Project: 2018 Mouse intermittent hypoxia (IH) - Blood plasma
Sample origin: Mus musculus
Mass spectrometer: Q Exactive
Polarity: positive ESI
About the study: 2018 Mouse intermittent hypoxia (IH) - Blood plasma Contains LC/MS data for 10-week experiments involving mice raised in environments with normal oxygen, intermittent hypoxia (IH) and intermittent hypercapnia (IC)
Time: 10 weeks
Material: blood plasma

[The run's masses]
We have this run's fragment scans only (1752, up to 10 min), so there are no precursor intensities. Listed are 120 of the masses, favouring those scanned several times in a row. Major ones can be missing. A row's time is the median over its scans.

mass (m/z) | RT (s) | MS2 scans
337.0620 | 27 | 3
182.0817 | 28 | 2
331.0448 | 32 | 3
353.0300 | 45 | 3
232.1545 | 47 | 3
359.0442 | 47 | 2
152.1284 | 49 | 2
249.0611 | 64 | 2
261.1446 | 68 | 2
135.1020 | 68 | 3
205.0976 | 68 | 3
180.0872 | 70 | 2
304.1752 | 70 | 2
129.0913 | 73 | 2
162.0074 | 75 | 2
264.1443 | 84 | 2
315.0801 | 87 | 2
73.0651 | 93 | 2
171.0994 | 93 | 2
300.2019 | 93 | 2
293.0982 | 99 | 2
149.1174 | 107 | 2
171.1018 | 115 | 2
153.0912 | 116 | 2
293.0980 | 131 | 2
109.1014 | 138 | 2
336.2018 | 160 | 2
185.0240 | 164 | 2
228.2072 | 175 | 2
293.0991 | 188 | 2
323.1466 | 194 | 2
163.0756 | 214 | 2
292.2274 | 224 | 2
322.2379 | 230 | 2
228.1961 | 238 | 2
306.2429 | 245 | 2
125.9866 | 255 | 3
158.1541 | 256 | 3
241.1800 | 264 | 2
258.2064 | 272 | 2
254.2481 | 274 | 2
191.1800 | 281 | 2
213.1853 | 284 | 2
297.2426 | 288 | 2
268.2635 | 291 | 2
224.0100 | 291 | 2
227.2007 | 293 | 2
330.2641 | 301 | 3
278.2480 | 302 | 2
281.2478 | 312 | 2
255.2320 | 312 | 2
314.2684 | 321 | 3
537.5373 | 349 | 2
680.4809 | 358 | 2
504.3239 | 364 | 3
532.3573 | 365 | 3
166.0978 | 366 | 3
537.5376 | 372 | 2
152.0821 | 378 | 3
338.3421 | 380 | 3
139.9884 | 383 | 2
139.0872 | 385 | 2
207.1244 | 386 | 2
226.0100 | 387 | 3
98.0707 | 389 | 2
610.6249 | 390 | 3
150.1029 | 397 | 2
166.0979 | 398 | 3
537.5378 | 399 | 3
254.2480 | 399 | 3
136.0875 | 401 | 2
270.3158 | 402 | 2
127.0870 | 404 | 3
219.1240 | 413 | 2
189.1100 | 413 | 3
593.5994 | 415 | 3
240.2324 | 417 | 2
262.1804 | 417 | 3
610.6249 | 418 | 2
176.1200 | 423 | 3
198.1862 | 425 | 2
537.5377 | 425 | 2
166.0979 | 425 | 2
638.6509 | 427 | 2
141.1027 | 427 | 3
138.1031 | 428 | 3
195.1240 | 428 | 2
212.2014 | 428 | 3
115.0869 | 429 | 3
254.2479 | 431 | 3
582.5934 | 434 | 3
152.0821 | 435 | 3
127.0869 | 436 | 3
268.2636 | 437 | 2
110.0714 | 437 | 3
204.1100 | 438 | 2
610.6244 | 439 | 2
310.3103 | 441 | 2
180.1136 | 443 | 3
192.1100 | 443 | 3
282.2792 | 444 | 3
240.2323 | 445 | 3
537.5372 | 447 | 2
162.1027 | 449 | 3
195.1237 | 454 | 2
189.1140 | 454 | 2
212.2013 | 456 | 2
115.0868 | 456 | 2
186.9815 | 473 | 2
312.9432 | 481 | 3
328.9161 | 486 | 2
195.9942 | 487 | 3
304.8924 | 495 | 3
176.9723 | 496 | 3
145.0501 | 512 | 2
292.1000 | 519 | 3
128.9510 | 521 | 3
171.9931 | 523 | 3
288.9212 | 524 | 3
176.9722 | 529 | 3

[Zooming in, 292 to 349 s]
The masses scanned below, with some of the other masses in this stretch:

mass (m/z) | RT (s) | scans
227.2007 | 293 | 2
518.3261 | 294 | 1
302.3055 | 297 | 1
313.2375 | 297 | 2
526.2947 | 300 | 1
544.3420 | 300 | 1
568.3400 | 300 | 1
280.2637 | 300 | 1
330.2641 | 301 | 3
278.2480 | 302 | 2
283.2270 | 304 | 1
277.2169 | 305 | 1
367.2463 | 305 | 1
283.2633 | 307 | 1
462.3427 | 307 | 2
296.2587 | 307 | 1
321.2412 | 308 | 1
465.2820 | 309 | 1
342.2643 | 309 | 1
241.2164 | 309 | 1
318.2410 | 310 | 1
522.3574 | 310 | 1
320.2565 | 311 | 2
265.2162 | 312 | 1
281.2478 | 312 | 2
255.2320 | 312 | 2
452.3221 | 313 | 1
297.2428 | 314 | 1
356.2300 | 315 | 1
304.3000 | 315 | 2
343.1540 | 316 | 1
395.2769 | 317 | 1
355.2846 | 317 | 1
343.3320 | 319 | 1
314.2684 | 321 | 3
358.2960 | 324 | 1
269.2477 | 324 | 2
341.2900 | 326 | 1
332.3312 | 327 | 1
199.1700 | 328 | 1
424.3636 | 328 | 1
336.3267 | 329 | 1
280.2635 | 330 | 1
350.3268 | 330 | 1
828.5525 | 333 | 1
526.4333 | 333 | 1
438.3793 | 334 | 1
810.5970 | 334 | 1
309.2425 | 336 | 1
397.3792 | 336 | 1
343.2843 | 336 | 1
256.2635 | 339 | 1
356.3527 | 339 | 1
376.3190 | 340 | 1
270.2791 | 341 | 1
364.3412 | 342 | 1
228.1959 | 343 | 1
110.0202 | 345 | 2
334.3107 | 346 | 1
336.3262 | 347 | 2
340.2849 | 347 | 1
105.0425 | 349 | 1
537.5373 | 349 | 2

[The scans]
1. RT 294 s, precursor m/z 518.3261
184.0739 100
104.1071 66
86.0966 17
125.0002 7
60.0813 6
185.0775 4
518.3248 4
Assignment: Level 3: LPC 18:3 | C26H48NO7P | [M+H]+.
Assigned peaks:
- 60.0813 C3H10N+
- 86.0966 C5H12N+
- 104.1071 C5H14NO+
- 125.0002 C2H6O4P+
- 184.0739 C5H15NO4P+
- 518.3248 C26H49NO7P+ (precursor)

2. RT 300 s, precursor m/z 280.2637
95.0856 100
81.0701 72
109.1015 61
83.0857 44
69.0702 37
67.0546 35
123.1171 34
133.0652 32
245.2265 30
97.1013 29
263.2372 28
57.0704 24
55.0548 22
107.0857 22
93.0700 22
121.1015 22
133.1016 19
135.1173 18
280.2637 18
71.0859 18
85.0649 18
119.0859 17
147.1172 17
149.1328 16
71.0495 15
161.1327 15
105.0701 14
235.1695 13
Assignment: The ion is C18H34NO+. Likely class: Fatty Acyls.
Assigned peaks:
- 55.0548 C4H7+
- 57.0704 C4H9+
- 67.0546 C5H7+
- 69.0702 C5H9+
- 71.0495 C4H7O+
- 71.0859 C5H11+
- 81.0701 C6H9+ (C12H25NO lost)
- 83.0857 C6H11+ (C12H23NO lost)
- 85.0649 C5H9O+ (C13H25N lost)
- 93.0700 C7H9+ (C11H25NO lost)
- 95.0856 C7H11+ (C11H23NO lost)
- 97.1013 C7H13+ (C11H21NO lost)
- 105.0701 C8H9+
- 107.0857 C8H11+ (C10H23NO lost)
- 109.1015 C8H13+ (C10H21NO lost)
- 119.0859 C9H11+
- 121.1015 C9H13+ (C9H21NO lost)
- 123.1171 C9H15+ (C9H19NO lost)
- 133.1016 C10H13+
- 135.1173 C10H15+ (C8H19NO lost)
- 147.1172 C11H15+
- 149.1328 C11H17+ (C7H17NO lost)
- 245.2265 C18H29+ (H2O + NH3 lost)
- 263.2372 C18H31O+ (NH3 lost)
- 280.2637 C18H34NO+ (precursor)

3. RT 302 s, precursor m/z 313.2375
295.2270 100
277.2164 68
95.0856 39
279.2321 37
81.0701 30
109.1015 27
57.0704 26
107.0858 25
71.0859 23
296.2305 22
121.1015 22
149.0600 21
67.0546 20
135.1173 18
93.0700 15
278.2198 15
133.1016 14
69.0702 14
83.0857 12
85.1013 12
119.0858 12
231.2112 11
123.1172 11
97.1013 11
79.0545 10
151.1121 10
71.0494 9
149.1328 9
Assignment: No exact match. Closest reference: FA 18:2;O3 ([M+H-H2O]+ 311.2217), shifted by +2.0157 (+H2). Ion formula C18H33O4+. The link is tentative.
Assigned peaks:
- 57.0704 C4H9+
- 67.0546 C5H7+
- 69.0702 C5H9+
- 71.0859 C5H11+
- 79.0545 C6H7+
- 81.0701 C6H9+
- 83.0857 C6H11+
- 85.1013 C6H13+
- 93.0700 C7H9+
- 95.0856 C7H11+
- 97.1013 C7H13+
- 107.0858 C8H11+
- 109.1015 C8H13+
- 119.0858 C9H11+
- 121.1015 C9H13+ (C9H20O4 lost)
- 123.1172 C9H15+ (C9H18O4 lost)
- 133.1016 C10H13+
- 135.1173 C10H15+ (C8H18O4 lost)
- 149.1328 C11H17+ (C7H16O4 lost)
- 151.1121 C10H15O+ (C8H18O3 lost)
- 231.2112 C17H27+
- 277.2164 C18H29O2+ (2 H2O lost)
- 295.2270 C18H31O3+ (H2O lost)

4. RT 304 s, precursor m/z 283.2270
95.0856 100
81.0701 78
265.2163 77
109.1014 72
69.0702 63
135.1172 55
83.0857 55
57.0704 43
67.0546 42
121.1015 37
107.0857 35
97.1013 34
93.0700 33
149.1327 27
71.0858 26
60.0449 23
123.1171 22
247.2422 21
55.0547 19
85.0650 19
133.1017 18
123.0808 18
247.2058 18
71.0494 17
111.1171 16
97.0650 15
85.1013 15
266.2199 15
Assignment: The ion is C17H31O3+.
Assigned peaks:
- 55.0547 C4H7+
- 57.0704 C4H9+
- 67.0546 C5H7+
- 69.0702 C5H9+
- 71.0494 C4H7O+
- 71.0858 C5H11+
- 81.0701 C6H9+
- 83.0857 C6H11+
- 85.0650 C5H9O+ (C12H22O2 lost)
- 85.1013 C6H13+ (C11H18O3 lost)
- 93.0700 C7H9+ (C10H22O3 lost)
- 95.0856 C7H11+ (C10H20O3 lost)
- 97.0650 C6H9O+ (C11H22O2 lost)
- 97.1013 C7H13+ (C10H18O3 lost)
- 107.0857 C8H11+ (C9H20O3 lost)
- 109.1014 C8H13+ (C9H18O3 lost)
- 111.1171 C8H15+ (C9H16O3 lost)
- 121.1015 C9H13+ (C8H18O3 lost)
- 123.0808 C8H11O+ (C9H20O2 lost)
- 123.1171 C9H15+ (C8H16O3 lost)
- 133.1017 C10H13+
- 135.1172 C10H15+ (C7H16O3 lost)
- 149.1327 C11H17+ (C6H14O3 lost)
- 247.2058 C17H27O+ (2 H2O lost)
- 265.2163 C17H29O2+ (H2O lost)

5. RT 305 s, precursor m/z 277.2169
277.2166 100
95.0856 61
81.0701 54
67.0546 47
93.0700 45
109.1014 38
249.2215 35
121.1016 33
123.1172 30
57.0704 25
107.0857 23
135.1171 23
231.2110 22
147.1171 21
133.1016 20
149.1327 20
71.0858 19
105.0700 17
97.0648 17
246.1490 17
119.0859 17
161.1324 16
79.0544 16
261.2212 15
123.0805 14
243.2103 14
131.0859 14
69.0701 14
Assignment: The ion is C18H29O2+. Likely class: Fatty Acyls.
Assigned peaks:
- 57.0704 C4H9+
- 67.0546 C5H7+
- 69.0701 C5H9+
- 71.0858 C5H11+
- 79.0544 C6H7+ (C12H22O2 lost)
- 81.0701 C6H9+ (C12H20O2 lost)
- 93.0700 C7H9+ (C11H20O2 lost)
- 95.0856 C7H11+ (C11H18O2 lost)
- 97.0648 C6H9O+ (C12H20O lost)
- 105.0700 C8H9+ (C10H20O2 lost)
- 107.0857 C8H11+ (C10H18O2 lost)
- 109.1014 C8H13+ (C10H16O2 lost)
- 119.0859 C9H11+ (C9H18O2 lost)
- 121.1016 C9H13+ (C9H16O2 lost)
- 123.0805 C8H11O+ (C10H18O lost)
- 123.1172 C9H15+ (C9H14O2 lost)
- 131.0859 C10H11+ (C8H18O2 lost)
- 133.1016 C10H13+ (C8H16O2 lost)
- 135.1171 C10H15+ (C8H14O2 lost)
- 147.1171 C11H15+ (C7H14O2 lost)
- 149.1327 C11H17+ (C7H12O2 lost)
- 161.1324 C12H17+ (C6H12O2 lost)
- 231.2110 C17H27+ (CH2O2 lost)
- 249.2215 C17H29O+ (CO lost)
- 277.2166 C18H29O2+ (precursor)

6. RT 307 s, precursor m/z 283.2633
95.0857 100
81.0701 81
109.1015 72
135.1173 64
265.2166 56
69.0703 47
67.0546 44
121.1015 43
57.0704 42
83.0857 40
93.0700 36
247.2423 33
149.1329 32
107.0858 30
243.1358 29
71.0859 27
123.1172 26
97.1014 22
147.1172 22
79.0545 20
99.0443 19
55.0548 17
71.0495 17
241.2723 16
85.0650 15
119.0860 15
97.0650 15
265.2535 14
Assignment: Likely formula C18H34O2 ([M+H]+, ion C18H35O2+).
Assigned peaks:
- 55.0548 C4H7+
- 57.0704 C4H9+
- 67.0546 C5H7+
- 69.0703 C5H9+
- 71.0495 C4H7O+
- 71.0859 C5H11+
- 79.0545 C6H7+
- 81.0701 C6H9+
- 83.0857 C6H11+
- 85.0650 C5H9O+ (C13H26O lost)
- 93.0700 C7H9+
- 95.0857 C7H11+ (C11H24O2 lost)
- 97.0650 C6H9O+ (C12H26O lost)
- 97.1014 C7H13+ (C11H22O2 lost)
- 99.0443 C5H7O2+ (C13H28 lost)
- 107.0858 C8H11+
- 109.1015 C8H13+ (C10H22O2 lost)
- 119.0860 C9H11+
- 121.1015 C9H13+
- 123.1172 C9H15+ (C9H20O2 lost)
- 135.1173 C10H15+
- 147.1172 C11H15+
- 149.1329 C11H17+
- 247.2423 C18H31+ (2 H2O lost)
- 265.2535 C18H33O+ (H2O lost)

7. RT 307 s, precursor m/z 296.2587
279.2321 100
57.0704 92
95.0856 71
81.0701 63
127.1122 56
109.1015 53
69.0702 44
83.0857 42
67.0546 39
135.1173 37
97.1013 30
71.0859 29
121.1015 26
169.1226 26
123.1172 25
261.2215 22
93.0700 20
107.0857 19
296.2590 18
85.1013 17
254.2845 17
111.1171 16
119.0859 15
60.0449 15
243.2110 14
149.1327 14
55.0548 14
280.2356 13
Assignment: The ion is C18H34NO2+.
Assigned peaks:
- 55.0548 C4H7+
- 57.0704 C4H9+
- 60.0449 C2H6NO+
- 67.0546 C5H7+
- 69.0702 C5H9+
- 71.0859 C5H11+
- 81.0701 C6H9+
- 83.0857 C6H11+
- 85.1013 C6H13+
- 93.0700 C7H9+
- 95.0856 C7H11+
- 97.1013 C7H13+ (C11H21NO2 lost)
- 107.0857 C8H11+ (C10H23NO2 lost)
- 109.1015 C8H13+ (C10H21NO2 lost)
- 111.1171 C8H15+ (C10H19NO2 lost)
- 119.0859 C9H11+
- 121.1015 C9H13+ (C9H21NO2 lost)
- 123.1172 C9H15+ (C9H19NO2 lost)
- 127.1122 C8H15O+ (C10H19NO lost)
- 135.1173 C10H15+ (C8H19NO2 lost)
- 149.1327 C11H17+ (C7H17NO2 lost)
- 169.1226 C10H17O2+ (C8H17N lost)
- 243.2110 C18H27+ (2 H2O + NH3 lost)
- 261.2215 C18H29O+ (H2O + NH3 lost)
- 279.2321 C18H31O2+ (NH3 lost)
- 296.2590 C18H34NO2+ (precursor)

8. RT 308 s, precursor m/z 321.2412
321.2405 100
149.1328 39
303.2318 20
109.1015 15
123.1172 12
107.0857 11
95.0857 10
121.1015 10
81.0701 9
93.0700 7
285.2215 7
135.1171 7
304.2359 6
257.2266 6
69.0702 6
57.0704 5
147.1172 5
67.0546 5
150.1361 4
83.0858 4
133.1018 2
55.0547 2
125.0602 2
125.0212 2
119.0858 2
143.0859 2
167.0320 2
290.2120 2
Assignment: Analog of 7-ethenyl-1,4a,7-trimethyl-3,4,4b,5,6,9,10,10a-octahydro-2H-phenanthrene-1-carboxylic acid (C=CC1(C)C=C2CCC3C(C)(C(=O)O)CCCC3(C)C2CC1); mass difference +18.0106, +H2O. Ion formula C20H33O3+. The link is tentative.
Assigned peaks:
- 57.0704 C4H9+
- 67.0546 C5H7+
- 69.0702 C5H9+
- 81.0701 C6H9+
- 93.0700 C7H9+
- 95.0857 C7H11+
- 107.0857 C8H11+
- 109.1015 C8H13+
- 119.0858 C9H11+
- 121.1015 C9H13+
- 123.1172 C9H15+ (C11H18O3 lost)
- 133.1018 C10H13+ (C10H20O3 lost)
- 135.1171 C10H15+ (C10H18O3 lost)
- 147.1172 C11H15+ (C9H18O3 lost)
- 149.1328 C11H17+ (C9H16O3 lost)
- 257.2266 C19H29+ (CH2O2 + H2O lost)
- 285.2215 C20H29O+ (2 H2O lost)
- 303.2318 C20H31O2+ (H2O lost)
- 321.2405 C20H33O3+ (precursor)

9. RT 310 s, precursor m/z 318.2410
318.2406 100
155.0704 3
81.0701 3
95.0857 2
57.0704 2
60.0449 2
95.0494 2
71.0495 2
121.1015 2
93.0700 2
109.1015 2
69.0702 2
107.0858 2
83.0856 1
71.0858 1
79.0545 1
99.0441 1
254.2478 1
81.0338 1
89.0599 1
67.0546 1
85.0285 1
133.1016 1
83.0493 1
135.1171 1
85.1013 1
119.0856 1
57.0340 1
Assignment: The ion is C18H33NNaO2+. Another ion of the same compound would help confirm this.
Assigned peaks:
- 57.0340 C3H5O+
- 57.0704 C4H9+
- 60.0449 C2H6NO+
- 67.0546 C5H7+
- 69.0702 C5H9+
- 71.0495 C4H7O+
- 71.0858 C5H11+
- 79.0545 C6H7+
- 81.0338 C5H5O+
- 81.0701 C6H9+
- 83.0493 C5H7O+
- 83.0856 C6H11+
- 85.0285 C4H5O2+
- 85.1013 C6H13+
- 93.0700 C7H9+
- 95.0494 C6H7O+
- 95.0857 C7H11+
- 99.0441 C5H7O2+
- 107.0858 C8H11+
- 109.1015 C8H13+
- 119.0856 C9H11+
- 121.1015 C9H13+ (C9H20NNaO2 lost)
- 133.1016 C10H13+
- 135.1171 C10H15+ (C8H18NNaO2 lost)
- 254.2478 C16H32NO+ (C2HNaO lost)
- 318.2406 C18H33NNaO2+ (precursor)

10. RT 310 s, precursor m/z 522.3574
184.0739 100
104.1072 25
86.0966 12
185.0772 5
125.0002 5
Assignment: Level 3: LPC 18:1 | C26H52NO7P | [M+H]+.
Assigned peaks:
- 86.0966 C5H12N+
- 104.1072 C5H14NO+
- 125.0002 C2H6O4P+
- 184.0739 C5H15NO4P+

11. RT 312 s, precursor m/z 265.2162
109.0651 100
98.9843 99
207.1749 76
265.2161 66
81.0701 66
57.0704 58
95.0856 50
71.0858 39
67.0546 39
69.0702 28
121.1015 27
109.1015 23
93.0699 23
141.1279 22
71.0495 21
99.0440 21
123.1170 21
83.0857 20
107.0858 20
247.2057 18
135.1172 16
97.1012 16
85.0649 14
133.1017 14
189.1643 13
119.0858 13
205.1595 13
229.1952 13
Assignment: The ion is C17H29O2+.
Assigned peaks:
- 57.0704 C4H9+
- 67.0546 C5H7+ (C12H22O2 lost)
- 69.0702 C5H9+ (C12H20O2 lost)
- 71.0495 C4H7O+ (C13H22O lost)
- 71.0858 C5H11+ (C12H18O2 lost)
- 81.0701 C6H9+ (C11H20O2 lost)
- 83.0857 C6H11+ (C11H18O2 lost)
- 85.0649 C5H9O+ (C12H20O lost)
- 93.0699 C7H9+ (C10H20O2 lost)
- 95.0856 C7H11+ (C10H18O2 lost)
- 97.1012 C7H13+ (C10H16O2 lost)
- 99.0440 C5H7O2+ (C12H22 lost)
- 107.0858 C8H11+ (C9H18O2 lost)
- 109.0651 C7H9O+ (C10H20O lost)
- 109.1015 C8H13+ (C9H16O2 lost)
- 119.0858 C9H11+ (C8H18O2 lost)
- 121.1015 C9H13+ (C8H16O2 lost)
- 123.1170 C9H15+ (C8H14O2 lost)
- 133.1017 C10H13+ (C7H16O2 lost)
- 135.1172 C10H15+ (C7H14O2 lost)
- 141.1279 C9H17O+ (C8H12O lost)
- 189.1643 C14H21+ (C3H8O2 lost)
- 205.1595 C14H21O+ (C3H8O lost)
- 207.1749 C14H23O+ (C3H6O lost)
- 229.1952 C17H25+ (2 H2O lost)
- 247.2057 C17H27O+ (H2O lost)
- 265.2161 C17H29O2+ (precursor)

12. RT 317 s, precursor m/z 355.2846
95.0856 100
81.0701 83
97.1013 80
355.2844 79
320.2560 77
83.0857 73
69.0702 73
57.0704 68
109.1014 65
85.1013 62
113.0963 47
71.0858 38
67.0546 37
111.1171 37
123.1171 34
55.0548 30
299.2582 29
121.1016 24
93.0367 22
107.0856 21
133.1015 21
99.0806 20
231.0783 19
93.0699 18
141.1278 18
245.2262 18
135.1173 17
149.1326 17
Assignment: Level 3: related to MG 16:1, with +C2H2 (+26.0157 Da). So [M+H]+ of C21H38O4. Likely change: C2H2 more (two carbons and a double bond). The scaffold is a hypothesis.
Assigned peaks:
- 55.0548 C4H7+
- 57.0704 C4H9+
- 67.0546 C5H7+
- 69.0702 C5H9+
- 71.0858 C5H11+
- 81.0701 C6H9+
- 83.0857 C6H11+
- 85.1013 C6H13+
- 93.0699 C7H9+
- 95.0856 C7H11+
- 97.1013 C7H13+
- 107.0856 C8H11+
- 109.1014 C8H13+
- 111.1171 C8H15+
- 113.0963 C7H13O+
- 121.1016 C9H13+
- 123.1171 C9H15+
- 133.1015 C10H13+
- 135.1173 C10H15+
- 149.1326 C11H17+
- 245.2262 C18H29+
- 355.2844 C21H39O4+ (precursor)

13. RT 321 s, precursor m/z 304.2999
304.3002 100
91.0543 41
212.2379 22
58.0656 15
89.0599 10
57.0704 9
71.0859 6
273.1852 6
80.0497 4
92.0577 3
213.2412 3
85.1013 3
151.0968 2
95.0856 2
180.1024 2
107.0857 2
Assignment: [M]+ of C21H38N; probably Benzododecinium, CCCCCCCCCCCC[N+](C)(C)Cc1ccccc1 or a near isomer. Likely class: Benzene and substituted derivatives.
Assigned peaks:
- 57.0704 C4H9+
- 58.0656 C3H8N+
- 71.0859 C5H11+
- 80.0497 C5H6N+
- 85.1013 C6H13+
- 91.0543 C7H7+
- 95.0856 C7H11+
- 107.0857 C8H11+ (C13H27N lost)
- 212.2379 C14H30N+ (C7H8 lost)
- 304.3002 C21H38N+ (precursor)

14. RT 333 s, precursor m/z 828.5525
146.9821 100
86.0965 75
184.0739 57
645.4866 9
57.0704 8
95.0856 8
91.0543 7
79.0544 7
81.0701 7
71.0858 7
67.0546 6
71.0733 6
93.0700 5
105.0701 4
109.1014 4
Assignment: Likely formula C46H80NO8P ([M+Na]+, ion C46H80NNaO8P+). Likely class: Glycerophospholipids.
Assigned peaks:
- 57.0704 C4H9+
- 67.0546 C5H7+
- 71.0858 C5H11+
- 79.0544 C6H7+
- 81.0701 C6H9+
- 86.0965 C5H12N+
- 91.0543 C7H7+
- 93.0700 C7H9+
- 95.0856 C7H11+
- 105.0701 C8H9+
- 109.1014 C8H13+
- 146.9821 C2H5NaO4P+

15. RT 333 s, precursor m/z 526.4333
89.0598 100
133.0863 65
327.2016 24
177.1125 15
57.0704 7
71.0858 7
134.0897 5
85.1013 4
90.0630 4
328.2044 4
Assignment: Likely formula C27H56O8 ([M+NH4]+, ion C27H60NO8+). Likely class: Organooxygen compounds.
Assigned peaks:
- 57.0704 C4H9+
- 71.0858 C5H11+
- 85.1013 C6H13+
- 327.2016 C14H31O8+ (C13H29N lost)
Structure candidates for C27H56O8 [M+NH4]+, most likely first:
- CCCCCCCCCCCCCOCCOCCOCCOCCOCCOCCOCCO (0.19)
- CCCCCCCCCCCC(C)OCCOCCOCCOCCOCCOCCOCCO (in silico) (0.10)
- something else (0.71)

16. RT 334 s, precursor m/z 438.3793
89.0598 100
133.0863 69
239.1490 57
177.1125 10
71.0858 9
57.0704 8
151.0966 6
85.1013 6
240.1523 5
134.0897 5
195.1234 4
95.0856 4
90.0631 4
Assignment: Likely formula C23H48O6 ([M+NH4]+, ion C23H52NO6+). Likely class: Organooxygen compounds.
Assigned peaks:
- 57.0704 C4H9+
- 71.0858 C5H11+
- 85.1013 C6H13+
- 95.0856 C7H11+
- 151.0966 C6H15O4+
- 195.1234 C8H19O5+
- 239.1490 C10H23O6+ (C13H29N lost)
Structure candidates for C23H48O6 [M+NH4]+, most likely first:
- 2-[2-[2-[2-(2-tridecoxyethoxy)ethoxy]ethoxy]ethoxy]ethanol, CCCCCCCCCCCCCOCCOCCOCCOCCOCCO (0.22)
- CCCCCCCCCCCC(C)OCCOCCOCCOCCOCCO (in silico) (0.05)
- something else (0.73)

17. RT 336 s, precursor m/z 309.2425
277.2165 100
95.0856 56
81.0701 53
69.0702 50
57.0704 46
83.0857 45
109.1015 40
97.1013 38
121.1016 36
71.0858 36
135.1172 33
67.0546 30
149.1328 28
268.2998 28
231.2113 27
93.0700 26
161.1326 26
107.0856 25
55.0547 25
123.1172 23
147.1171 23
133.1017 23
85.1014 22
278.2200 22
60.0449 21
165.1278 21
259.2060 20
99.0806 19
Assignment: The ion is C19H33O3+. Likely class: Fatty Acyls.
Assigned peaks:
- 55.0547 C4H7+
- 57.0704 C4H9+
- 67.0546 C5H7+
- 69.0702 C5H9+
- 71.0858 C5H11+
- 81.0701 C6H9+
- 83.0857 C6H11+
- 85.1014 C6H13+
- 93.0700 C7H9+
- 95.0856 C7H11+
- 97.1013 C7H13+
- 99.0806 C6H11O+
- 107.0856 C8H11+
- 109.1015 C8H13+
- 121.1016 C9H13+ (C10H20O3 lost)
- 123.1172 C9H15+ (C10H18O3 lost)
- 133.1017 C10H13+ (C9H20O3 lost)
- 135.1172 C10H15+ (C9H18O3 lost)
- 147.1171 C11H15+ (C8H18O3 lost)
- 149.1328 C11H17+ (C8H16O3 lost)
- 161.1326 C12H17+ (C7H16O3 lost)
- 165.1278 C11H17O+ (C8H16O2 lost)
- 231.2113 C17H27+ (C2H6O3 lost)
- 259.2060 C18H27O+
- 277.2165 C18H29O2+ (CH4O lost)

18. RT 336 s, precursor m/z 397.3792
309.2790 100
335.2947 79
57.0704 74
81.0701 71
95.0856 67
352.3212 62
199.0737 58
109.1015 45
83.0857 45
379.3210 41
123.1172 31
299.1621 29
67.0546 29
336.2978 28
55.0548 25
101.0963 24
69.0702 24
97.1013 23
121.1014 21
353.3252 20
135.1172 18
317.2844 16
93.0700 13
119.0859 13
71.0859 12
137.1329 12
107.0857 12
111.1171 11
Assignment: The ion is C24H49N2O2+. Another ion of the same compound would help confirm this.
Assigned peaks:
- 55.0548 C4H7+
- 57.0704 C4H9+
- 67.0546 C5H7+
- 69.0702 C5H9+
- 71.0859 C5H11+
- 81.0701 C6H9+
- 83.0857 C6H11+
- 93.0700 C7H9+
- 95.0856 C7H11+
- 97.1013 C7H13+
- 101.0963 C6H13O+
- 107.0857 C8H11+
- 109.1015 C8H13+
- 111.1171 C8H15+
- 119.0859 C9H11+
- 121.1014 C9H13+
- 123.1172 C9H15+
- 135.1172 C10H15+
- 137.1329 C10H17+
- 309.2790 C20H37O2+ (C4H12N2 lost)
- 352.3212 C22H42NO2+ (C2H7N lost)

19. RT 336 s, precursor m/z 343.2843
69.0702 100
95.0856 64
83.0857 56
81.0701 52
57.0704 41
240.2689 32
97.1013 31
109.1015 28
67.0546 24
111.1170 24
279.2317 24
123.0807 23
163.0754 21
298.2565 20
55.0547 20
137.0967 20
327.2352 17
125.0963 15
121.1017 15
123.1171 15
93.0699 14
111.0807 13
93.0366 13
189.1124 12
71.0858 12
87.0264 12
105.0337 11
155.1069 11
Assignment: Likely formula C20H38O4 ([M+H]+, ion C20H39O4+).
Assigned peaks:
- 55.0547 C4H7+
- 57.0704 C4H9+
- 67.0546 C5H7+
- 69.0702 C5H9+
- 71.0858 C5H11+
- 81.0701 C6H9+
- 83.0857 C6H11+
- 93.0699 C7H9+
- 95.0856 C7H11+
- 97.1013 C7H13+
- 105.0337 C7H5O+
- 109.1015 C8H13+
- 111.0807 C7H11O+
- 111.1170 C8H15+
- 121.1017 C9H13+
- 123.0807 C8H11O+
- 123.1171 C9H15+
- 125.0963 C8H13O+
- 137.0967 C9H13O+
- 155.1069 C9H15O2+ (C11H24O2 lost)
- 189.1124 C9H17O4+ (C11H22 lost)
- 279.2317 C18H31O2+

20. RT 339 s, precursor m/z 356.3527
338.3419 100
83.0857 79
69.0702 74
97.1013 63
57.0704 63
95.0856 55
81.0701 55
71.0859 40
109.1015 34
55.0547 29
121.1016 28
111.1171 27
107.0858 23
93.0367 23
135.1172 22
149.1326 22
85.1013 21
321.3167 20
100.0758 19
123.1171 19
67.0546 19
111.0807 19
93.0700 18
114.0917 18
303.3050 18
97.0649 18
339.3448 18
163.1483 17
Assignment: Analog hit: FA 22:1 | [M+H]+ | delta +17.0265 | +H3N. That gives C22H46NO2+. Suggests ammonia added, most simply the ammonium adduct of the same compound. The link is tentative.
Assigned peaks:
- 55.0547 C4H7+
- 57.0704 C4H9+
- 67.0546 C5H7+
- 69.0702 C5H9+
- 71.0859 C5H11+
- 81.0701 C6H9+
- 83.0857 C6H11+
- 85.1013 C6H13+
- 93.0700 C7H9+
- 95.0856 C7H11+
- 97.0649 C6H9O+
- 97.1013 C7H13+
- 100.0758 C5H10NO+
- 107.0858 C8H11+
- 109.1015 C8H13+
- 111.0807 C7H11O+
- 111.1171 C8H15+
- 114.0917 C6H12NO+
- 121.1016 C9H13+
- 123.1171 C9H15+
- 135.1172 C10H15+
- 149.1326 C11H17+
- 163.1483 C12H19+
- 303.3050 C22H39+ (2 H2O + NH3 lost)
- 321.3167 C22H41O+ (H2O + NH3 lost)
- 338.3419 C22H44NO+ (H2O lost)

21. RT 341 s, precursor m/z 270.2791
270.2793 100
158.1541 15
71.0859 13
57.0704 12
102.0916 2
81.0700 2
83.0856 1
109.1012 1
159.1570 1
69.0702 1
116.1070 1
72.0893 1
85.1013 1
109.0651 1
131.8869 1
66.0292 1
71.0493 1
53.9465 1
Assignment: Likely formula C17H35NO ([M+H]+, ion C17H36NO+).
Assigned peaks:
- 57.0704 C4H9+
- 69.0702 C5H9+
- 71.0493 C4H7O+ (C13H29N lost)
- 71.0859 C5H11+ (C12H25NO lost)
- 81.0700 C6H9+
- 83.0856 C6H11+ (C11H25NO lost)
- 85.1013 C6H13+ (C11H23NO lost)
- 102.0916 C5H12NO+ (C12H24 lost)
- 109.1012 C8H13+
- 116.1070 C6H14NO+ (C11H22 lost)
- 158.1541 C9H20NO+ (C8H16 lost)
- 270.2793 C17H36NO+ (precursor)
Structure candidates for C17H35NO [M+H]+, most likely first:
- N,N-bis(2-ethylhexyl)formamide, CCCCC(CC)CN(C=O)CC(CC)CCCC (0.28)
- N,N-dioctylformamide, CCCCCCCCN(C=O)CCCCCCCC (0.06)
- N-octylnonanamide, CCCCCCCCNC(=O)CCCCCCCC (0.04)
- something else (0.62)

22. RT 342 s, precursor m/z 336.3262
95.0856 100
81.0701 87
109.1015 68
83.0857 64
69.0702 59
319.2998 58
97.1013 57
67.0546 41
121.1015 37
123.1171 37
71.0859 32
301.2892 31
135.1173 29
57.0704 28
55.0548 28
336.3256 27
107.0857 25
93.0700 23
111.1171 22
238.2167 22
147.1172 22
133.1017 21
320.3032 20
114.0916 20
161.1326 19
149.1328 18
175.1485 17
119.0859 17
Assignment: The ion is C22H42NO+.
Assigned peaks:
- 55.0548 C4H7+
- 57.0704 C4H9+
- 67.0546 C5H7+
- 69.0702 C5H9+
- 71.0859 C5H11+
- 81.0701 C6H9+
- 83.0857 C6H11+
- 93.0700 C7H9+
- 95.0856 C7H11+
- 97.1013 C7H13+
- 107.0857 C8H11+
- 109.1015 C8H13+
- 111.1171 C8H15+
- 114.0916 C6H12NO+
- 119.0859 C9H11+
- 121.1015 C9H13+
- 123.1171 C9H15+
- 133.1017 C10H13+
- 135.1173 C10H15+
- 147.1172 C11H15+
- 149.1328 C11H17+ (C11H25NO lost)
- 161.1326 C12H17+
- 175.1485 C13H19+
- 238.2167 C15H28NO+ (C7H14 lost)
- 301.2892 C22H37+ (H2O + NH3 lost)
- 319.2998 C22H39O+ (NH3 lost)
- 336.3256 C22H42NO+ (precursor)

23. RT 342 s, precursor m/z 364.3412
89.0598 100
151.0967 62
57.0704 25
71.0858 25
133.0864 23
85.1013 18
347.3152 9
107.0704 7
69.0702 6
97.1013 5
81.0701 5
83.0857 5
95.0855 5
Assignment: Tentatively 2-[2-(2-tetradecoxyethoxy)ethoxy]ethanol, CCCCCCCCCCCCCCOCCOCCOCCO or a related isomer (C20H42O4, [M+NH4]+). Likely class: Organooxygen compounds.
Assigned peaks:
- 57.0704 C4H9+
- 69.0702 C5H9+
- 71.0858 C5H11+
- 81.0701 C6H9+
- 83.0857 C6H11+
- 85.1013 C6H13+
- 95.0855 C7H11+
- 97.1013 C7H13+
- 107.0704 C4H11O3+
- 151.0967 C6H15O4+
- 347.3152 C20H43O4+ (NH3 lost)

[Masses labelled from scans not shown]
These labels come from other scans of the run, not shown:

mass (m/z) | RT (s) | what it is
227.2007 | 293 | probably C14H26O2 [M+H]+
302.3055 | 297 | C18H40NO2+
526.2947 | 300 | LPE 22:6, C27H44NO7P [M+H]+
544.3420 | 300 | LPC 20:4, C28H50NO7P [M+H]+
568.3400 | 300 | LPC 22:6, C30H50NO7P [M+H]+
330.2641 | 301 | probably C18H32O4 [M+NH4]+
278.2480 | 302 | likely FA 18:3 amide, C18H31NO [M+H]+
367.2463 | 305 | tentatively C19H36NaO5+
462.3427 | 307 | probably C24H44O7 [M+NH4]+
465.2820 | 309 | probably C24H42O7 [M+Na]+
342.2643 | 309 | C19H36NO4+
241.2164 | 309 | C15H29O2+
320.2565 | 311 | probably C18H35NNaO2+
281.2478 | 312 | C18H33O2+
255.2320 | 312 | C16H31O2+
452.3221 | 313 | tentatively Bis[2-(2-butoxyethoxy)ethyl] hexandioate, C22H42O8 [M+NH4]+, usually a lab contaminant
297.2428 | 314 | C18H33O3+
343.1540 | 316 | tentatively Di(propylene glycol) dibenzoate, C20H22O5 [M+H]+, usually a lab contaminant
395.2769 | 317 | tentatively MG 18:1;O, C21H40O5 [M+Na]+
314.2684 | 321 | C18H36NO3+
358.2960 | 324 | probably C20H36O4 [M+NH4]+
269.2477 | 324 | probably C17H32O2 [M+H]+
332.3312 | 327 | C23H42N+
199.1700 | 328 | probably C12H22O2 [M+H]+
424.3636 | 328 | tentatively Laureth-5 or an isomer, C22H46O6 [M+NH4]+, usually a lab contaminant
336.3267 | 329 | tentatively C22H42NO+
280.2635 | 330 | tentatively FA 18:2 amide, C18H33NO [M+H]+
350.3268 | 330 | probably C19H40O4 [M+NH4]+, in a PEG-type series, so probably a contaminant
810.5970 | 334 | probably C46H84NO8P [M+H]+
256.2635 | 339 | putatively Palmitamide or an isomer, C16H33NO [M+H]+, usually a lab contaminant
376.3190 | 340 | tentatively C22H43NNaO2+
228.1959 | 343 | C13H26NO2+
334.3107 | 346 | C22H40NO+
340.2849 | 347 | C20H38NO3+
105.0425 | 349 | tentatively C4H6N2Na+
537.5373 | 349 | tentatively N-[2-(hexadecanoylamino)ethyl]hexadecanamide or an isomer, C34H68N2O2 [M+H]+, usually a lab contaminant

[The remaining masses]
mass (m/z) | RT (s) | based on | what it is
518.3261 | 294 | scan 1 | LPC 18:3, C26H48NO7P [M+H]+
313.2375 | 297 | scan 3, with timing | probably [M+H]+ of the molecule that gives 330.2641 (C18H32O4)
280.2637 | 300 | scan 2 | C18H34NO+
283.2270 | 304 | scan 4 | C17H31O3+
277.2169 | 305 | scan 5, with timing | probably [M+H-2H2O]+ of the molecule that gives 330.2641 (C18H32O4)
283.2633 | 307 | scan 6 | probably C18H34O2 [M+H]+
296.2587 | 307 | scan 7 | C18H34NO2+
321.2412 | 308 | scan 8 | C20H33O3+
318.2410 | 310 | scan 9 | probably C18H33NNaO2+
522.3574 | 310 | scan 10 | LPC 18:1, C26H52NO7P [M+H]+
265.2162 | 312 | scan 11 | C17H29O2+
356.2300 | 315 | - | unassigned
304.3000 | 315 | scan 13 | likely Benzododecinium or an isomer, C21H38N [M]+, usually a lab contaminant
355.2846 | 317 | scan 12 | probably C21H38O4 [M+H]+
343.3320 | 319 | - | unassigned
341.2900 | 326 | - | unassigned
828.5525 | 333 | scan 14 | probably C46H80NO8P [M+Na]+
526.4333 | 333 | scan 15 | probably C27H56O8 [M+NH4]+, in a PEG-type series, so probably a contaminant
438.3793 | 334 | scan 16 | probably C23H48O6 [M+NH4]+, in a PEG-type series, so probably a contaminant
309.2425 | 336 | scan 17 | C19H33O3+
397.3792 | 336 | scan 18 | probably C24H49N2O2+
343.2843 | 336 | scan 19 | probably C20H38O4 [M+H]+
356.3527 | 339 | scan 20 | C22H46NO2+
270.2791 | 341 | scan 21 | probably C17H35NO [M+H]+
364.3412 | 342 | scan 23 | tentatively 2-[2-(2-tetradecoxyethoxy)ethoxy]ethanol or an isomer, C20H42O4 [M+NH4]+, usually a lab contaminant
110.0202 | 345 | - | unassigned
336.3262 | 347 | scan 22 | C22H42NO+

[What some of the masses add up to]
- At 301 s, 3 masses probably come from one molecule, C18H32O4: 330.2641 [M+NH4]+, 313.2375 [M+H]+ and 277.2169 [M+H-2H2O]+.